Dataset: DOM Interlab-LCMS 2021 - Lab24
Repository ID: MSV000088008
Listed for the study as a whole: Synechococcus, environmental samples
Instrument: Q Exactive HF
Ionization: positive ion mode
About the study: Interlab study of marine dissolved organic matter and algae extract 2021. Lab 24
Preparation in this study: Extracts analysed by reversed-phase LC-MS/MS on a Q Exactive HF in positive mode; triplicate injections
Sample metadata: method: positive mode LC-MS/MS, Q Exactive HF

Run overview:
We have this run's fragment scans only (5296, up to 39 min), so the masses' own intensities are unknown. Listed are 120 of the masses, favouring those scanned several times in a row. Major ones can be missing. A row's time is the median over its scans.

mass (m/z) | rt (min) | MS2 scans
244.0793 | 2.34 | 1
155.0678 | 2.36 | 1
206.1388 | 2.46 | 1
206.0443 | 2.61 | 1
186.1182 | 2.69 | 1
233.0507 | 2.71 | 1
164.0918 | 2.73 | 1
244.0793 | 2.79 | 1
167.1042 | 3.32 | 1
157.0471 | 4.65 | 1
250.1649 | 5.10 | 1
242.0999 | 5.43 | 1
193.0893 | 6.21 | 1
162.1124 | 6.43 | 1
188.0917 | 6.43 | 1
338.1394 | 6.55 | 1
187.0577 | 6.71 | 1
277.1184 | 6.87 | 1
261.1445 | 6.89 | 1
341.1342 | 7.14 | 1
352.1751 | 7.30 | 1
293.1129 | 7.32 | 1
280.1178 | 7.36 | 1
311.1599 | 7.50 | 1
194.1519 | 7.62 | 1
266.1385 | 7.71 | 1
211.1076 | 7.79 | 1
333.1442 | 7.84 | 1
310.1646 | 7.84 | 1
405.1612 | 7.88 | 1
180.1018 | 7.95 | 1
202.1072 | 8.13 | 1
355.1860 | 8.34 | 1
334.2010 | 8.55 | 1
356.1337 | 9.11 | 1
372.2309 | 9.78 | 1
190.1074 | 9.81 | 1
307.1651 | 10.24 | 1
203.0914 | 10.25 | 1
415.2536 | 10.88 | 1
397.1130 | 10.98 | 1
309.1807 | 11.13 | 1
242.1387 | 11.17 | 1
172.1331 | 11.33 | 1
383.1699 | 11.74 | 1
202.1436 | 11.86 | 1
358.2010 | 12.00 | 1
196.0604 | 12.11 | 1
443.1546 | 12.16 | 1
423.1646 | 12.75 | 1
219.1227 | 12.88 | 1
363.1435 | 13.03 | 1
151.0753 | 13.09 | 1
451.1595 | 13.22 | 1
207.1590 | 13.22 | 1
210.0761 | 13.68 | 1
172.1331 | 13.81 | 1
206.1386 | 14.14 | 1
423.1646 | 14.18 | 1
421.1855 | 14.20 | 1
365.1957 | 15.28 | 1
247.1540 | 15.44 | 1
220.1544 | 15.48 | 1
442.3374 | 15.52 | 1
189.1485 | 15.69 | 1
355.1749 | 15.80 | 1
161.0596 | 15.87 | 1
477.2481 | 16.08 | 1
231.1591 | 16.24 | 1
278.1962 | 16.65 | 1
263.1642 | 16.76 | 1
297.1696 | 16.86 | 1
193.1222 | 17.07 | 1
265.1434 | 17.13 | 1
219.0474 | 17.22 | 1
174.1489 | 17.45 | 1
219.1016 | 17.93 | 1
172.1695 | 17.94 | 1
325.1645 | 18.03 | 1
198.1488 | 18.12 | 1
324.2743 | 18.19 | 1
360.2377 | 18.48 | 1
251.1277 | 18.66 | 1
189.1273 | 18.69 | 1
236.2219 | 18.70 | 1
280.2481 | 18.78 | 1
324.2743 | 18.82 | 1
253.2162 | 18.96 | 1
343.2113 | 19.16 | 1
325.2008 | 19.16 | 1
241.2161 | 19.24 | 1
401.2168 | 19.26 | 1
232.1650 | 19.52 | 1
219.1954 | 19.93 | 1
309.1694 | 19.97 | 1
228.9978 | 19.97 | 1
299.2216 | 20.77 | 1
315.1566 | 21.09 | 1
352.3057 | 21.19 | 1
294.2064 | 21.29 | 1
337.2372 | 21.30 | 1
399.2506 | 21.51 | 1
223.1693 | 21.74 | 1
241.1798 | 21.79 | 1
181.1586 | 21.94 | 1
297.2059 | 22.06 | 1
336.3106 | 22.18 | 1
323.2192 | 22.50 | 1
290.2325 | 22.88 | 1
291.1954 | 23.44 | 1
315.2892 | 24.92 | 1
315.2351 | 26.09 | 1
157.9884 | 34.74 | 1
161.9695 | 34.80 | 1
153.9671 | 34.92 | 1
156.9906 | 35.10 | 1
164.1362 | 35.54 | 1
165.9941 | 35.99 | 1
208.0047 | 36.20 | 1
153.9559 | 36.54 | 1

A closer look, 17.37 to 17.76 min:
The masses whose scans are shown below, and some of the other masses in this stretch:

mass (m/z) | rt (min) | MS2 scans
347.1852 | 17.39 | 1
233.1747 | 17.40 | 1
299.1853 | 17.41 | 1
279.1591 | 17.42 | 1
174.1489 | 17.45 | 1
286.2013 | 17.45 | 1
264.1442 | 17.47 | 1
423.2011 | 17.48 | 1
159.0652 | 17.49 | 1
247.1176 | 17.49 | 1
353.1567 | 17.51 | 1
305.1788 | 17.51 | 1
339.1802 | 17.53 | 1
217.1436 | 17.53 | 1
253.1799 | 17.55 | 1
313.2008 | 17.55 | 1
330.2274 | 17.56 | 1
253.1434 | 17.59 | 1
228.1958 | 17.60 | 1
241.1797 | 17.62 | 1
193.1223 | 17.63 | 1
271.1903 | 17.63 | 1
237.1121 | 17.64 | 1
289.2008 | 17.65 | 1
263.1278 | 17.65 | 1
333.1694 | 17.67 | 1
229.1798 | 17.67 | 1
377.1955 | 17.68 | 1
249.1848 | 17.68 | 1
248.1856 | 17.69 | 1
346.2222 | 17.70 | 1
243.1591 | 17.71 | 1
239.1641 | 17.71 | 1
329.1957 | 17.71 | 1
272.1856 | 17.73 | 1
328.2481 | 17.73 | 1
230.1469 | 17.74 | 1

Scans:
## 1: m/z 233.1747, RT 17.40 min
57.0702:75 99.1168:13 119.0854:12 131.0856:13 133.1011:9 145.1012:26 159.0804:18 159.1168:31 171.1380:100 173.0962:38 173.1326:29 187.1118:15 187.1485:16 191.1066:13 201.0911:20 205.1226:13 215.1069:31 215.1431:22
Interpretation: Likely formula C12H24O4 ([M+H]+, ion C12H25O4+).

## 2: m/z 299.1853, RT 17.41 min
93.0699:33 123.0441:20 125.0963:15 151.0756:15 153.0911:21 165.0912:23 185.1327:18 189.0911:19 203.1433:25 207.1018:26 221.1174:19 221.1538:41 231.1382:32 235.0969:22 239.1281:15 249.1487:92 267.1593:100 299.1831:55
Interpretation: Mass differences fit CH4O to 267.1593. Tentative formulas, best first: C16H27O5+ 0.68. Assuming C16H27O5+: assigned product ions: 267.1593 C15H23O4+, 249.1487 C15H21O3+, 239.1281 C13H19O4+, 231.1382 C15H19O2+, 221.1538 C14H21O2+, 221.1174 C13H17O3+, 203.1433 C14H19O+, 185.1327 C14H17+, 165.0912 C10H13O2+, 153.0911 C9H13O2+, 151.0756 C9H11O2+, 125.0963 C8H13O+, 123.0441 C7H7O2+, 93.0699 C7H9+. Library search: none.

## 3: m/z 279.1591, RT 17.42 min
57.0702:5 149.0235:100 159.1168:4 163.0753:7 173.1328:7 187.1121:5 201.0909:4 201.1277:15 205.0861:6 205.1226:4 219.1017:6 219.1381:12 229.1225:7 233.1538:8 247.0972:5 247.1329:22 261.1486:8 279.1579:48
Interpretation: [M+H]+ of C16H22O4; probably Dibutyl phthalate, CCCCOC(=O)c1ccccc1C(=O)OCCCC or a near isomer. Confidence 0.80. Likely class: Benzene and substituted derivatives.
Fragment ions: 279.1579 = precursor; 261.1486 = C16H21O3+ (loss of H2O); 247.1329 = C15H19O3+ (loss of CH4O); 233.1538 = C15H21O2+ (loss of CH2O2); 229.1225 = C15H17O2+; 219.1381 = C14H19O2+ (loss of C2H4O2); 219.1017 = C13H15O3+ (loss of C3H8O); 205.1226 = C13H17O2+ (loss of C3H6O2); 205.0861 = C12H13O3+ (loss of C4H10O); 201.1277 = C14H17O+ (loss of C2H6O3); 187.1121 = C13H15O+ (loss of C3H8O3); 173.1328 = C13H17+ (loss of C3H6O4); 163.0753 = C10H11O2+ (loss of C6H12O2); 159.1168 = C12H15+ (loss of C4H8O4); 149.0235 = C8H5O3+ (loss of C8H18O); 57.0702 = C4H9+
Candidates for C16H22O4 [M+H]+, with the chance of each: Dibutyl phthalate, CCCCOC(=O)c1ccccc1C(=O)OCCCC (45%); Octyl hydrogen phthalate, CCCCCCCCOC(=O)c1ccccc1C(=O)O (12%); Diisobutyl phthalate, CC(C)COC(=O)c1ccccc1C(=O)OCC(C)C (11%); MEHP, CCCCC(CC)COC(=O)c1ccccc1C(=O)O (5%); not listed (27%)

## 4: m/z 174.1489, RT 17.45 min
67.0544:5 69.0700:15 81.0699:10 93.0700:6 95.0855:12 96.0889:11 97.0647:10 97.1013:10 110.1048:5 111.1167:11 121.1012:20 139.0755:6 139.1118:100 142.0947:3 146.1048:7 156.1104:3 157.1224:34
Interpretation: Likely formula C9H16O2 ([M+NH4]+, ion C9H20NO2+). Confidence 0.97. Likely class: Lactones.
Fragment ions: 157.1224 = C9H17O2+ (loss of NH3); 139.1118 = C9H15O+ (loss of H2O + NH3); 121.1012 = C9H13+ (loss of 2 H2O + NH3); 111.1167 = C8H15+ (loss of CH5NO2); 97.1013 = C7H13+ (loss of C2H7NO2); 97.0647 = C6H9O+; 95.0855 = C7H11+; 93.0700 = C7H9+; 81.0699 = C6H9+; 69.0700 = C5H9+ (loss of C4H11NO2); 67.0544 = C5H7+
Candidates for C9H16O2 [M+NH4]+, with the chance of each: -Nonanolactone, CCCCCC1CCC(=O)O1 (19%); 3-Methyl-4-octanolide, CCCCC1OC(=O)CC1C (11%); 6-methyl-6-propyloxan-2-one, CCCC1(C)CCCC(=O)O1 (7%); 6,6-diethyloxan-2-one, CCC1(CC)CCCC(=O)O1 (6%); 4-methyl-4-pentyloxetan-2-one, CCCCCC1(C)CC(=O)O1 (4%); not listed (53%)

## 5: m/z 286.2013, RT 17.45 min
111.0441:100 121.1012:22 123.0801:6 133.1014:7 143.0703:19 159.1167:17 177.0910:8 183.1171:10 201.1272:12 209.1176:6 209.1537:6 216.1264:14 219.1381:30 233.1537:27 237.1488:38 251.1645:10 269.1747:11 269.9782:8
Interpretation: Ion formula C15H28NO4+; adduct and structure open. Confidence 1.00.
Fragment ions: 269.1747 = C15H25O4+ (loss of NH3); 251.1645 = C15H23O3+ (loss of H2O + NH3); 237.1488 = C14H21O3+; 233.1537 = C15H21O2+ (loss of 2 H2O + NH3); 219.1381 = C14H19O2+; 209.1537 = C13H21O2+ (loss of C2H7NO2); 209.1176 = C12H17O3+; 201.1272 = C14H17O+; 183.1171 = C14H15+; 159.1167 = C12H15+; 143.0703 = C7H11O3+ (loss of C8H17NO); 133.1014 = C10H13+; 123.0801 = C8H11O+ (loss of C7H17NO3); 121.1012 = C9H13+ (loss of C6H15NO4); 111.0441 = C6H7O2+ (loss of C9H21NO2)

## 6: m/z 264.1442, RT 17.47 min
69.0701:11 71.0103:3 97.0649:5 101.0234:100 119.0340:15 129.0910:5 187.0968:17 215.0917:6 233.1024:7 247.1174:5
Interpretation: Ion formula C11H22NO6+; adduct and structure open. Confidence 1.00.
Fragment ions: 247.1174 = C11H19O6+ (loss of NH3); 233.1024 = C10H17O6+ (loss of CH5N); 215.0917 = C10H15O5+; 187.0968 = C9H15O4+ (loss of C2H7NO2); 129.0910 = C7H13O2+ (loss of C4H9NO4); 119.0340 = C4H7O4+ (loss of C7H15NO2); 101.0234 = C4H5O3+ (loss of C7H17NO3); 97.0649 = C6H9O+ (loss of C5H13NO5); 69.0701 = C5H9+ (loss of C6H13NO6)

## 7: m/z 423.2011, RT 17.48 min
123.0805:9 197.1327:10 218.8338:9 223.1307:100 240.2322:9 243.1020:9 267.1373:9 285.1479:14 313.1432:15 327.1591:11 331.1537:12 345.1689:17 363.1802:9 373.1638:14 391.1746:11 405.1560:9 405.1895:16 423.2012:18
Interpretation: Likely formula C22H30O8 ([M+H]+, ion C22H31O8+).

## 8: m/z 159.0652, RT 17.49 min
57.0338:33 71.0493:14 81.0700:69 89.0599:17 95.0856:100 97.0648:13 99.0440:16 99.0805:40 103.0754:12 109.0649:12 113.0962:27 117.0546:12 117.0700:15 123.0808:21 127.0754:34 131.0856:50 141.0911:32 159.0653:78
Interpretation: Likely formula C7H10O4 ([M+H]+, ion C7H11O4+).

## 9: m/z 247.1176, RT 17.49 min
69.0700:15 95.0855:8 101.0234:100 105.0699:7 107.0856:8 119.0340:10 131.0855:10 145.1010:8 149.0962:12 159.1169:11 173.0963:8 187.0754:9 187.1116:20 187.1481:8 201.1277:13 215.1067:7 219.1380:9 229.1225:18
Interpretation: Likely formula C11H18O6 ([M+H]+, ion C11H19O6+). Confidence 0.91.
Fragment ions: 149.0962 = C10H13O+; 131.0855 = C10H11+; 119.0340 = C4H7O4+ (loss of C7H12O2); 107.0856 = C8H11+ (loss of C3H8O6); 105.0699 = C8H9+; 101.0234 = C4H5O3+ (loss of C7H14O3); 95.0855 = C7H11+ (loss of C4H8O6); 69.0700 = C5H9+ (loss of C6H10O6)

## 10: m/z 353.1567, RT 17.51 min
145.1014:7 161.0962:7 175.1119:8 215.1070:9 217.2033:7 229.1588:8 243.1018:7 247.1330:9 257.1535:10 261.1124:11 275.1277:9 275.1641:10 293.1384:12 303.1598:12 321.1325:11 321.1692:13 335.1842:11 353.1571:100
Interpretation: Probably not a sample metabolite as such: calcium adduct ion, CaC16H29N2O2S+. Confidence 0.60.

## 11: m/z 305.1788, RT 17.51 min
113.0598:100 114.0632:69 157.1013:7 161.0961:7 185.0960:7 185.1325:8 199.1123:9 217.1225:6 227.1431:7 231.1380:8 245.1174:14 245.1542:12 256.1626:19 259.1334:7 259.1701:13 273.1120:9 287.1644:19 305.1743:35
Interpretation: Small ions: 157.1013 C12H13+, 113.0598 C6H9O2+. Formula: undetermined. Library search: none.

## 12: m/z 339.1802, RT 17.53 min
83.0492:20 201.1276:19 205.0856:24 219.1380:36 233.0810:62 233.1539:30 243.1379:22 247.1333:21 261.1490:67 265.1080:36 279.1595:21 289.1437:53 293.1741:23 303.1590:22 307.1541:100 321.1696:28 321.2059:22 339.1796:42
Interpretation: Likely formula C18H26O6 ([M+H]+, ion C18H27O6+). Confidence 0.89.
Fragment ions: 339.1796 = precursor; 321.1696 = C18H25O5+ (loss of H2O); 307.1541 = C17H23O5+ (loss of CH4O); 303.1590 = C18H23O4+ (loss of 2 H2O); 293.1741 = C17H25O4+ (loss of CH2O2); 289.1437 = C17H21O4+; 279.1595 = C16H23O4+ (loss of C2H4O2); 265.1080 = C14H17O5+ (loss of C4H10O); 261.1490 = C16H21O3+ (loss of C2H6O3); 247.1333 = C15H19O3+ (loss of C3H8O3); 243.1379 = C16H19O2+; 233.1539 = C15H21O2+ (loss of C3H6O4); 219.1380 = C14H19O2+ (loss of C4H8O4); 205.0856 = C12H13O3+ (loss of C6H14O3); 201.1276 = C14H17O+ (loss of C4H10O5); 83.0492 = C5H7O+

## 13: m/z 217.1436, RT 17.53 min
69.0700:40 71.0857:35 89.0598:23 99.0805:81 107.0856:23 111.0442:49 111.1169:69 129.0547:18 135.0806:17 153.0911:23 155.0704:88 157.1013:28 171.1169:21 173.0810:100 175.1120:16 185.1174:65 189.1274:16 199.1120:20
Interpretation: Likely formula C11H20O4 ([M+H]+, ion C11H21O4+). Confidence 0.94.
Fragment ions: 185.1174 = C10H17O3+ (loss of CH4O); 173.0810 = C8H13O4+ (loss of C3H8); 155.0704 = C8H11O3+; 153.0911 = C9H13O2+; 135.0806 = C9H11O+; 129.0547 = C6H9O3+ (loss of C5H12O); 111.1169 = C8H15+ (loss of C3H6O4); 111.0442 = C6H7O2+; 107.0856 = C8H11+; 99.0805 = C6H11O+ (loss of C5H10O3); 89.0598 = C4H9O2+ (loss of C7H12O2); 71.0857 = C5H11+ (loss of C6H10O4); 69.0700 = C5H9+ (loss of C6H12O4)

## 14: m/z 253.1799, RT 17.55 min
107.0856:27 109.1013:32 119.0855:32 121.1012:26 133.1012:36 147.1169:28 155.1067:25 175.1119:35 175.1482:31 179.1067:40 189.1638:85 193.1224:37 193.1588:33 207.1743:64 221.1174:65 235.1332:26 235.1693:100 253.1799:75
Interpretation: Likely formula C15H24O3 ([M+H]+, ion C15H25O3+). Confidence 0.91.
Fragment ions: 253.1799 = precursor; 235.1693 = C15H23O2+ (loss of H2O); 207.1743 = C14H23O+ (loss of CH2O2); 193.1588 = C13H21O+ (loss of C2H4O2); 193.1224 = C12H17O2+ (loss of C3H8O); 189.1638 = C14H21+ (loss of CH2O2 + H2O); 179.1067 = C11H15O2+ (loss of C4H10O); 175.1482 = C13H19+ (loss of C2H6O3); 175.1119 = C12H15O+; 155.1067 = C9H15O2+ (loss of C6H10O); 147.1169 = C11H15+ (loss of C4H10O3); 133.1012 = C10H13+ (loss of C5H12O3); 121.1012 = C9H13+ (loss of C6H12O3); 119.0855 = C9H11+ (loss of C6H14O3); 109.1013 = C8H13+ (loss of C7H12O3); 107.0856 = C8H11+ (loss of C7H14O3)

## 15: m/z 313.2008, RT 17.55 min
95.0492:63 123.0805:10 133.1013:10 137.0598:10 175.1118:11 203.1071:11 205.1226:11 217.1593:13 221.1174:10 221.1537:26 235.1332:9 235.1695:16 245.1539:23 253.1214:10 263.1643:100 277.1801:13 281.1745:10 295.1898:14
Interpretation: Ion formula C17H29O5+; adduct and structure open. Confidence 0.96.
Fragment ions: 295.1898 = C17H27O4+ (loss of H2O); 281.1745 = C16H25O4+ (loss of CH4O); 277.1801 = C17H25O3+ (loss of 2 H2O); 263.1643 = C16H23O3+; 245.1539 = C16H21O2+; 235.1695 = C15H23O2+ (loss of C2H6O3); 235.1332 = C14H19O3+; 221.1537 = C14H21O2+ (loss of C3H8O3); 217.1593 = C15H21O+; 137.0598 = C8H9O2+ (loss of C9H20O3); 133.1013 = C10H13+ (loss of C7H16O5); 123.0805 = C8H11O+ (loss of C9H18O4); 95.0492 = C6H7O+

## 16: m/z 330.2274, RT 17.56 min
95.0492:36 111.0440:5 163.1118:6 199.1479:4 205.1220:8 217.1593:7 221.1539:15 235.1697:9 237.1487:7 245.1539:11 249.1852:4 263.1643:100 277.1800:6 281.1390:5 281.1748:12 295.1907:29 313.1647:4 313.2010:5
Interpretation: Ion formula C17H32NO5+; adduct and structure open. Confidence 1.00.
Fragment ions: 313.2010 = C17H29O5+ (loss of NH3); 295.1907 = C17H27O4+ (loss of H2O + NH3); 281.1748 = C16H25O4+; 277.1800 = C17H25O3+ (loss of 2 H2O + NH3); 263.1643 = C16H23O3+; 245.1539 = C16H21O2+; 237.1487 = C14H21O3+; 235.1697 = C15H23O2+; 221.1539 = C14H21O2+; 217.1593 = C15H21O+; 199.1479 = C15H19+; 163.1118 = C11H15O+; 111.0440 = C6H7O2+; 95.0492 = C6H7O+

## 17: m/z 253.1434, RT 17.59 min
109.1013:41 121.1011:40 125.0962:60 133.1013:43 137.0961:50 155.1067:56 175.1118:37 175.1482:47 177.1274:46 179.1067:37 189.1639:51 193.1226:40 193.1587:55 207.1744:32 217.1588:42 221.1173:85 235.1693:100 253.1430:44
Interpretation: Likely formula C14H20O4 ([M+H]+, ion C14H21O4+). Confidence 0.82.
Fragment ions: 253.1430 = precursor; 221.1173 = C13H17O3+ (loss of CH4O); 193.1226 = C12H17O2+ (loss of C2H4O2); 179.1067 = C11H15O2+ (loss of C3H6O2); 177.1274 = C12H17O+ (loss of C2H4O3); 175.1482 = C13H19+ (loss of CH2O4); 175.1118 = C12H15O+ (loss of C2H6O3); 155.1067 = C9H15O2+ (loss of C5H6O2); 137.0961 = C9H13O+ (loss of C5H8O3); 133.1013 = C10H13+ (loss of C4H8O4); 125.0962 = C8H13O+ (loss of C6H8O3); 121.1011 = C9H13+ (loss of C5H8O4); 109.1013 = C8H13+ (loss of C6H8O4)

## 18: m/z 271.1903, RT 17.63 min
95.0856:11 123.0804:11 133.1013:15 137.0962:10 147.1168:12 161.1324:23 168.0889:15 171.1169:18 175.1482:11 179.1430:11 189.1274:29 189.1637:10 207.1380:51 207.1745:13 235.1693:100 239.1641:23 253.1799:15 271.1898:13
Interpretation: Ion formula C15H27O4+; adduct and structure open. Confidence 1.00.
Fragment ions: 271.1898 = precursor; 253.1799 = C15H25O3+ (loss of H2O); 239.1641 = C14H23O3+ (loss of CH4O); 235.1693 = C15H23O2+ (loss of 2 H2O); 207.1745 = C14H23O+ (loss of CH2O2 + H2O); 207.1380 = C13H19O2+; 189.1637 = C14H21+; 189.1274 = C13H17O+; 179.1430 = C12H19O+ (loss of C3H8O3); 175.1482 = C13H19+; 171.1169 = C13H15+; 161.1324 = C12H17+; 147.1168 = C11H15+; 137.0962 = C9H13O+ (loss of C6H14O3); 133.1013 = C10H13+; 123.0804 = C8H11O+ (loss of C7H16O3); 95.0856 = C7H11+ (loss of C8H16O4)

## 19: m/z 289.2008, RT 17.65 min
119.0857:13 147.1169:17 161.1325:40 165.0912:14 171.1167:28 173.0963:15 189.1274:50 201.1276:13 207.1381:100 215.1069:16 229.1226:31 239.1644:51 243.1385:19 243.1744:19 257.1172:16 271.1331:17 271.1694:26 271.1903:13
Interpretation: Likely formula C15H28O5 ([M+H]+, ion C15H29O5+). Confidence 0.97.
Fragment ions: 271.1903 = C15H27O4+ (loss of H2O); 239.1644 = C14H23O3+; 207.1381 = C13H19O2+; 201.1276 = C14H17O+; 189.1274 = C13H17O+; 173.0963 = C12H13O+; 171.1167 = C13H15+; 161.1325 = C12H17+; 147.1169 = C11H15+; 119.0857 = C9H11+

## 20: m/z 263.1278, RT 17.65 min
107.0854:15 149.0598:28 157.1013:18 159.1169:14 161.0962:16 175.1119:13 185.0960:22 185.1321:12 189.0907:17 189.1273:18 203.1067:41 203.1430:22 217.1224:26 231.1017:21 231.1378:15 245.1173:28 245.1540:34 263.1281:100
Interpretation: Ion formula C15H19O4+; adduct and structure open. Confidence 1.00.
Fragment ions: 263.1281 = precursor; 245.1173 = C15H17O3+ (loss of H2O); 231.1017 = C14H15O3+ (loss of CH4O); 217.1224 = C14H17O2+ (loss of CH2O2); 203.1067 = C13H15O2+ (loss of C2H4O2); 189.1273 = C13H17O+ (loss of C2H2O3); 189.0907 = C12H13O2+ (loss of C3H6O2); 185.1321 = C14H17+ (loss of CH2O4); 185.0960 = C13H13O+ (loss of C2H6O3); 175.1119 = C12H15O+ (loss of C3H4O3); 161.0962 = C11H13O+ (loss of C4H6O3); 159.1169 = C12H15+ (loss of C3H4O4); 157.1013 = C12H13+ (loss of C3H6O4); 149.0598 = C9H9O2+ (loss of C6H10O2); 107.0854 = C8H11+ (loss of C7H8O4)

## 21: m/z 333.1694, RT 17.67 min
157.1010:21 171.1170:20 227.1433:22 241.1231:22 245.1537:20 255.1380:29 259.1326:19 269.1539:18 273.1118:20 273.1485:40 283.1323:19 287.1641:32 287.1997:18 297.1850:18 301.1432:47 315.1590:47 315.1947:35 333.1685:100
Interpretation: Ion formula C19H25O5+; adduct and structure open. Confidence 1.00.
Fragment ions: 333.1685 = precursor; 315.1590 = C19H23O4+ (loss of H2O); 301.1432 = C18H21O4+ (loss of CH4O); 287.1641 = C18H23O3+ (loss of CH2O2); 283.1323 = C18H19O3+; 273.1485 = C17H21O3+ (loss of C2H4O2); 273.1118 = C16H17O4+ (loss of C3H8O); 269.1539 = C18H21O2+ (loss of CH2O2 + H2O); 259.1326 = C16H19O3+ (loss of C3H6O2); 255.1380 = C17H19O2+ (loss of C2H6O3); 245.1537 = C16H21O2+ (loss of C3H4O3); 241.1231 = C16H17O2+ (loss of C3H8O3); 227.1433 = C16H19O+ (loss of C3H6O4); 171.1170 = C13H15+ (loss of C6H10O5); 157.1010 = C12H13+ (loss of C7H12O5)

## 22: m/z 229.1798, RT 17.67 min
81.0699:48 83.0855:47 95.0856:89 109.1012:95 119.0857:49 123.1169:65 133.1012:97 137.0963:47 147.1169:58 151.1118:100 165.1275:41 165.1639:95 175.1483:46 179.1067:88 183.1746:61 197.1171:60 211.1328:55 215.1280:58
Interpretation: Likely formula C13H24O3 ([M+H]+, ion C13H25O3+). Confidence 0.96.
Fragment ions: 183.1746 = C12H23O+ (loss of CH2O2); 175.1483 = C13H19+ (loss of 3 H2O); 165.1639 = C12H21+ (loss of CH2O2 + H2O); 165.1275 = C11H17O+; 151.1118 = C10H15O+; 147.1169 = C11H15+; 133.1012 = C10H13+; 123.1169 = C9H15+ (loss of C4H10O3); 119.0857 = C9H11+; 109.1012 = C8H13+ (loss of C5H12O3); 95.0856 = C7H11+ (loss of C6H14O3); 83.0855 = C6H11+ (loss of C7H14O3); 81.0699 = C6H9+ (loss of C7H16O3)

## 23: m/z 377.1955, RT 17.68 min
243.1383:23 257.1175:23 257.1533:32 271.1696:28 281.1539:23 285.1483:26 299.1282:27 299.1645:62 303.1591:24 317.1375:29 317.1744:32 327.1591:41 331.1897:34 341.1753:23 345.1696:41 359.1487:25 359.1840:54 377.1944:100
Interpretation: Likely formula C21H28O6 ([M+H]+, ion C21H29O6+). Confidence 0.85.
Fragment ions: 377.1944 = precursor; 345.1696 = C20H25O5+ (loss of CH4O); 341.1753 = C21H25O4+ (loss of 2 H2O); 331.1897 = C20H27O4+ (loss of CH2O2); 327.1591 = C20H23O4+; 317.1744 = C19H25O4+ (loss of C2H4O2); 303.1591 = C18H23O4+ (loss of C3H6O2); 299.1645 = C19H23O3+ (loss of C2H6O3); 299.1282 = C18H19O4+; 285.1483 = C18H21O3+ (loss of C3H8O3); 281.1539 = C19H21O2+; 271.1696 = C18H23O2+ (loss of C3H6O4); 257.1533 = C17H21O2+ (loss of C4H8O4); 257.1175 = C16H17O3+ (loss of C5H12O3); 243.1383 = C16H19O2+ (loss of C5H10O4)

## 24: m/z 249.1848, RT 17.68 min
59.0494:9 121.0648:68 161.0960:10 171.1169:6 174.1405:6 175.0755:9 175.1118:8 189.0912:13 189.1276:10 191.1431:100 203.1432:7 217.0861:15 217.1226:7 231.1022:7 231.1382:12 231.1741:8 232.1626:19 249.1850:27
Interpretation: Ion formula C16H25O2+; adduct and structure open. Confidence 0.99.
Fragment ions: 249.1850 = precursor; 231.1741 = C16H23O+ (loss of H2O); 203.1432 = C14H19O+ (loss of C2H6O); 191.1431 = C13H19O+ (loss of C3H6O); 189.1276 = C13H17O+ (loss of C3H8O); 175.1118 = C12H15O+ (loss of C4H10O); 171.1169 = C13H15+; 161.0960 = C11H13O+ (loss of C5H12O); 121.0648 = C8H9O+ (loss of C8H16O); 59.0494 = C3H7O+ (loss of C13H18O)

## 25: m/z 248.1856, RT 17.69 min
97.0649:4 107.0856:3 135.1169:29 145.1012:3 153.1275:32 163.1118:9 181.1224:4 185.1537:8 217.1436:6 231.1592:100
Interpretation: Likely formula C12H22O4 ([M+NH4]+, ion C12H26NO4+). Confidence 0.99.
Fragment ions: 231.1592 = C12H23O4+ (loss of NH3); 217.1436 = C11H21O4+ (loss of CH5N); 185.1537 = C11H21O2+ (loss of CH5NO2); 181.1224 = C11H17O2+; 163.1118 = C11H15O+; 153.1275 = C10H17O+; 135.1169 = C10H15+

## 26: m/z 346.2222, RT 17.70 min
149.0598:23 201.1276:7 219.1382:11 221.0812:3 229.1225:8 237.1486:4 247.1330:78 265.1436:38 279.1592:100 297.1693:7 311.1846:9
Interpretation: Likely formula C17H28O6 ([M+NH4]+, ion C17H32NO6+). Confidence 0.95.
Fragment ions: 311.1846 = C17H27O5+ (loss of H2O + NH3); 297.1693 = C16H25O5+; 279.1592 = C16H23O4+; 265.1436 = C15H21O4+; 247.1330 = C15H19O3+; 229.1225 = C15H17O2+; 219.1382 = C14H19O2+; 201.1276 = C14H17O+; 149.0598 = C9H9O2+

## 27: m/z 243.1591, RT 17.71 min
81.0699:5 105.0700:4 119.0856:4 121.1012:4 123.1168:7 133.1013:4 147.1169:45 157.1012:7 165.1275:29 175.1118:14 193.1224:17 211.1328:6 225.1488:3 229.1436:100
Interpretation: Tentatively the lipid FA 12:2;O2 methyl ester (C13H22O4, [M+H]+). Confidence 0.55.
Fragment ions: 229.1436 = C12H21O4+ (loss of CH2); 211.1328 = C12H19O3+ (loss of CH4O); 193.1224 = C12H17O2+; 175.1118 = C12H15O+; 165.1275 = C11H17O+ (loss of C2H6O3); 157.1012 = C12H13+; 147.1169 = C11H15+; 123.1168 = C9H15+ (loss of C4H8O4); 121.1012 = C9H13+ (loss of C4H10O4); 119.0856 = C9H11+; 81.0699 = C6H9+ (loss of C7H14O4)

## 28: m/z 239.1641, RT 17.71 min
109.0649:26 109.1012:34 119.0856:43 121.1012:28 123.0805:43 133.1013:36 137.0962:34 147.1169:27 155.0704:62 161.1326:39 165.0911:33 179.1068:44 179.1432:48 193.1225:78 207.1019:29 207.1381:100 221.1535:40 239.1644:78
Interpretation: Ion formula C14H23O3+; adduct and structure open. Confidence 1.00.
Fragment ions: 239.1644 = precursor; 221.1535 = C14H21O2+ (loss of H2O); 207.1381 = C13H19O2+ (loss of CH4O); 193.1225 = C12H17O2+ (loss of C2H6O); 179.1432 = C12H19O+ (loss of C2H4O2); 179.1068 = C11H15O2+ (loss of C3H8O); 165.0911 = C10H13O2+ (loss of C4H10O); 161.1326 = C12H17+ (loss of C2H6O3); 155.0704 = C8H11O3+ (loss of C6H12); 147.1169 = C11H15+ (loss of C3H8O3); 137.0962 = C9H13O+ (loss of C5H10O2); 133.1013 = C10H13+ (loss of C4H10O3); 123.0805 = C8H11O+ (loss of C6H12O2); 121.1012 = C9H13+ (loss of C5H10O3); 119.0856 = C9H11+ (loss of C5H12O3); 109.1012 = C8H13+ (loss of C6H10O3); 109.0649 = C7H9O+ (loss of C7H14O2)

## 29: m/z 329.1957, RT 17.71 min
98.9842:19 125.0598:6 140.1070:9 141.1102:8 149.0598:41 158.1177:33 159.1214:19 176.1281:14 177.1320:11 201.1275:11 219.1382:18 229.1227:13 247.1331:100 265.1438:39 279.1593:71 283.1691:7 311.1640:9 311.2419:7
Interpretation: Comes out with scan 26, and the two masses fit one molecule, C17H28O6, as [M+NH4]+ there and [M+H]+ here. That would make the ion C17H29O6+.
Fragment ions: 279.1593 = C16H23O4+; 265.1438 = C15H21O4+; 247.1331 = C15H19O3+; 229.1227 = C15H17O2+; 219.1382 = C14H19O2+; 201.1275 = C14H17O+; 149.0598 = C9H9O2+; 125.0598 = C7H9O2+

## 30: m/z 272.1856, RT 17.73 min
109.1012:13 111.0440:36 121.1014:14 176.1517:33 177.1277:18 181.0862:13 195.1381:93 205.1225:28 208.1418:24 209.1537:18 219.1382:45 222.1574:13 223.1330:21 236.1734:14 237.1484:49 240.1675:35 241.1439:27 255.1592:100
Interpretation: Likely formula C14H22O4 ([M+NH4]+, ion C14H26NO4+). Confidence 0.99.
Fragment ions: 255.1592 = C14H23O4+ (loss of NH3); 241.1439 = C13H21O4+ (loss of CH5N); 237.1484 = C14H21O3+ (loss of H2O + NH3); 223.1330 = C13H19O3+; 219.1382 = C14H19O2+ (loss of 2 H2O + NH3); 209.1537 = C13H21O2+ (loss of CH5NO2); 205.1225 = C13H17O2+; 195.1381 = C12H19O2+ (loss of C2H7NO2); 177.1277 = C12H17O+; 121.1014 = C9H13+ (loss of C5H13NO4); 111.0440 = C6H7O2+ (loss of C8H19NO2); 109.1012 = C8H13+ (loss of C6H13NO4)

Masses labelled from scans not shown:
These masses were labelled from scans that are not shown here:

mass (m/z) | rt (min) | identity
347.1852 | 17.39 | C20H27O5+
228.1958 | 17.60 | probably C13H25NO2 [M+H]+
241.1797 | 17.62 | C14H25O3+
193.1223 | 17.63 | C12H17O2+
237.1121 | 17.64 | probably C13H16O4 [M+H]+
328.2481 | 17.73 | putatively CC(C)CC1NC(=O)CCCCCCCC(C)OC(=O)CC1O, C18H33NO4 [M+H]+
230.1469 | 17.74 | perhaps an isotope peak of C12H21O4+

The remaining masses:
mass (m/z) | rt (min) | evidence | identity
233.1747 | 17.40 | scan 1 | probably C12H24O4 [M+H]+
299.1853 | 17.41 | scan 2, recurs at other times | unassigned (perhaps background, or a peak's tail)
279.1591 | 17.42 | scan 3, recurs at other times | likely Dibutyl phthalate or an isomer, C16H22O4 [M+H]+, usually a lab contaminant (perhaps background, or a peak's tail)
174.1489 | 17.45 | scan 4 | probably C9H16O2 [M+NH4]+
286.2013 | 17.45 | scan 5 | C15H28NO4+, in a PEG-type series, so probably a contaminant
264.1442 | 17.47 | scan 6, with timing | probably [M+NH4]+ of the molecule that gives 247.1176 (C11H18O6)
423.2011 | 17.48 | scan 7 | probably C22H30O8 [M+H]+
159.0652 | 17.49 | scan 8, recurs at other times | probably C7H10O4 [M+H]+ (perhaps background, or a peak's tail)
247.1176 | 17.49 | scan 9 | probably C11H18O6 [M+H]+
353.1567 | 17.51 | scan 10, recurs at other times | probably a calcium adduct ion (perhaps background, or a peak's tail)
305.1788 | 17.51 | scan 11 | unassigned
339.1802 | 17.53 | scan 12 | probably C18H26O6 [M+H]+
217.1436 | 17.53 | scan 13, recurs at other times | probably C11H20O4 [M+H]+ (perhaps background, or a peak's tail)
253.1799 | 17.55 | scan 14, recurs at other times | probably C15H24O3 [M+H]+ (perhaps background, or a peak's tail)
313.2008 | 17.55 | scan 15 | C17H29O5+
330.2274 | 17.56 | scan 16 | C17H32NO5+, in a PEG-type series, so probably a contaminant
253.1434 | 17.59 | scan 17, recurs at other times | probably C14H20O4 [M+H]+ (perhaps background, or a peak's tail)
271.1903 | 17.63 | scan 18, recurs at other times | C15H27O4+ (perhaps background, or a peak's tail)
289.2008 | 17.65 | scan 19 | probably C15H28O5 [M+H]+
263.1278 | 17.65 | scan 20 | C15H19O4+
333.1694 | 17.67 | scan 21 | C19H25O5+
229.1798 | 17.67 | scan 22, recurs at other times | probably C13H24O3 [M+H]+ (perhaps background, or a peak's tail)
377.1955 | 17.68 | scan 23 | probably C21H28O6 [M+H]+
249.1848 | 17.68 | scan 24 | C16H25O2+
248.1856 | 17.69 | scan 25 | probably C12H22O4 [M+NH4]+
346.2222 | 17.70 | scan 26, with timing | probably [M+NH4]+ of the molecule that gives 329.1957 (C17H28O6)
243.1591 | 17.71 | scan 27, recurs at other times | tentatively FA 12:2;O2 methyl ester, C13H22O4 [M+H]+ (perhaps background, or a peak's tail)
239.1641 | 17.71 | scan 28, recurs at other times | C14H23O3+ (perhaps background, or a peak's tail)
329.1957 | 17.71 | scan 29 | probably C17H28O6 [M+H]+
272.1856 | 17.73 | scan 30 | probably C14H22O4 [M+NH4]+

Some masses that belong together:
- At 17.49 min, 2 masses probably come from one molecule, C11H18O6: 247.1176 [M+H]+ and 264.1442 [M+NH4]+.
- At 17.71 min, 2 masses probably come from one molecule, C17H28O6: 329.1957 [M+H]+ and 346.2222 [M+NH4]+.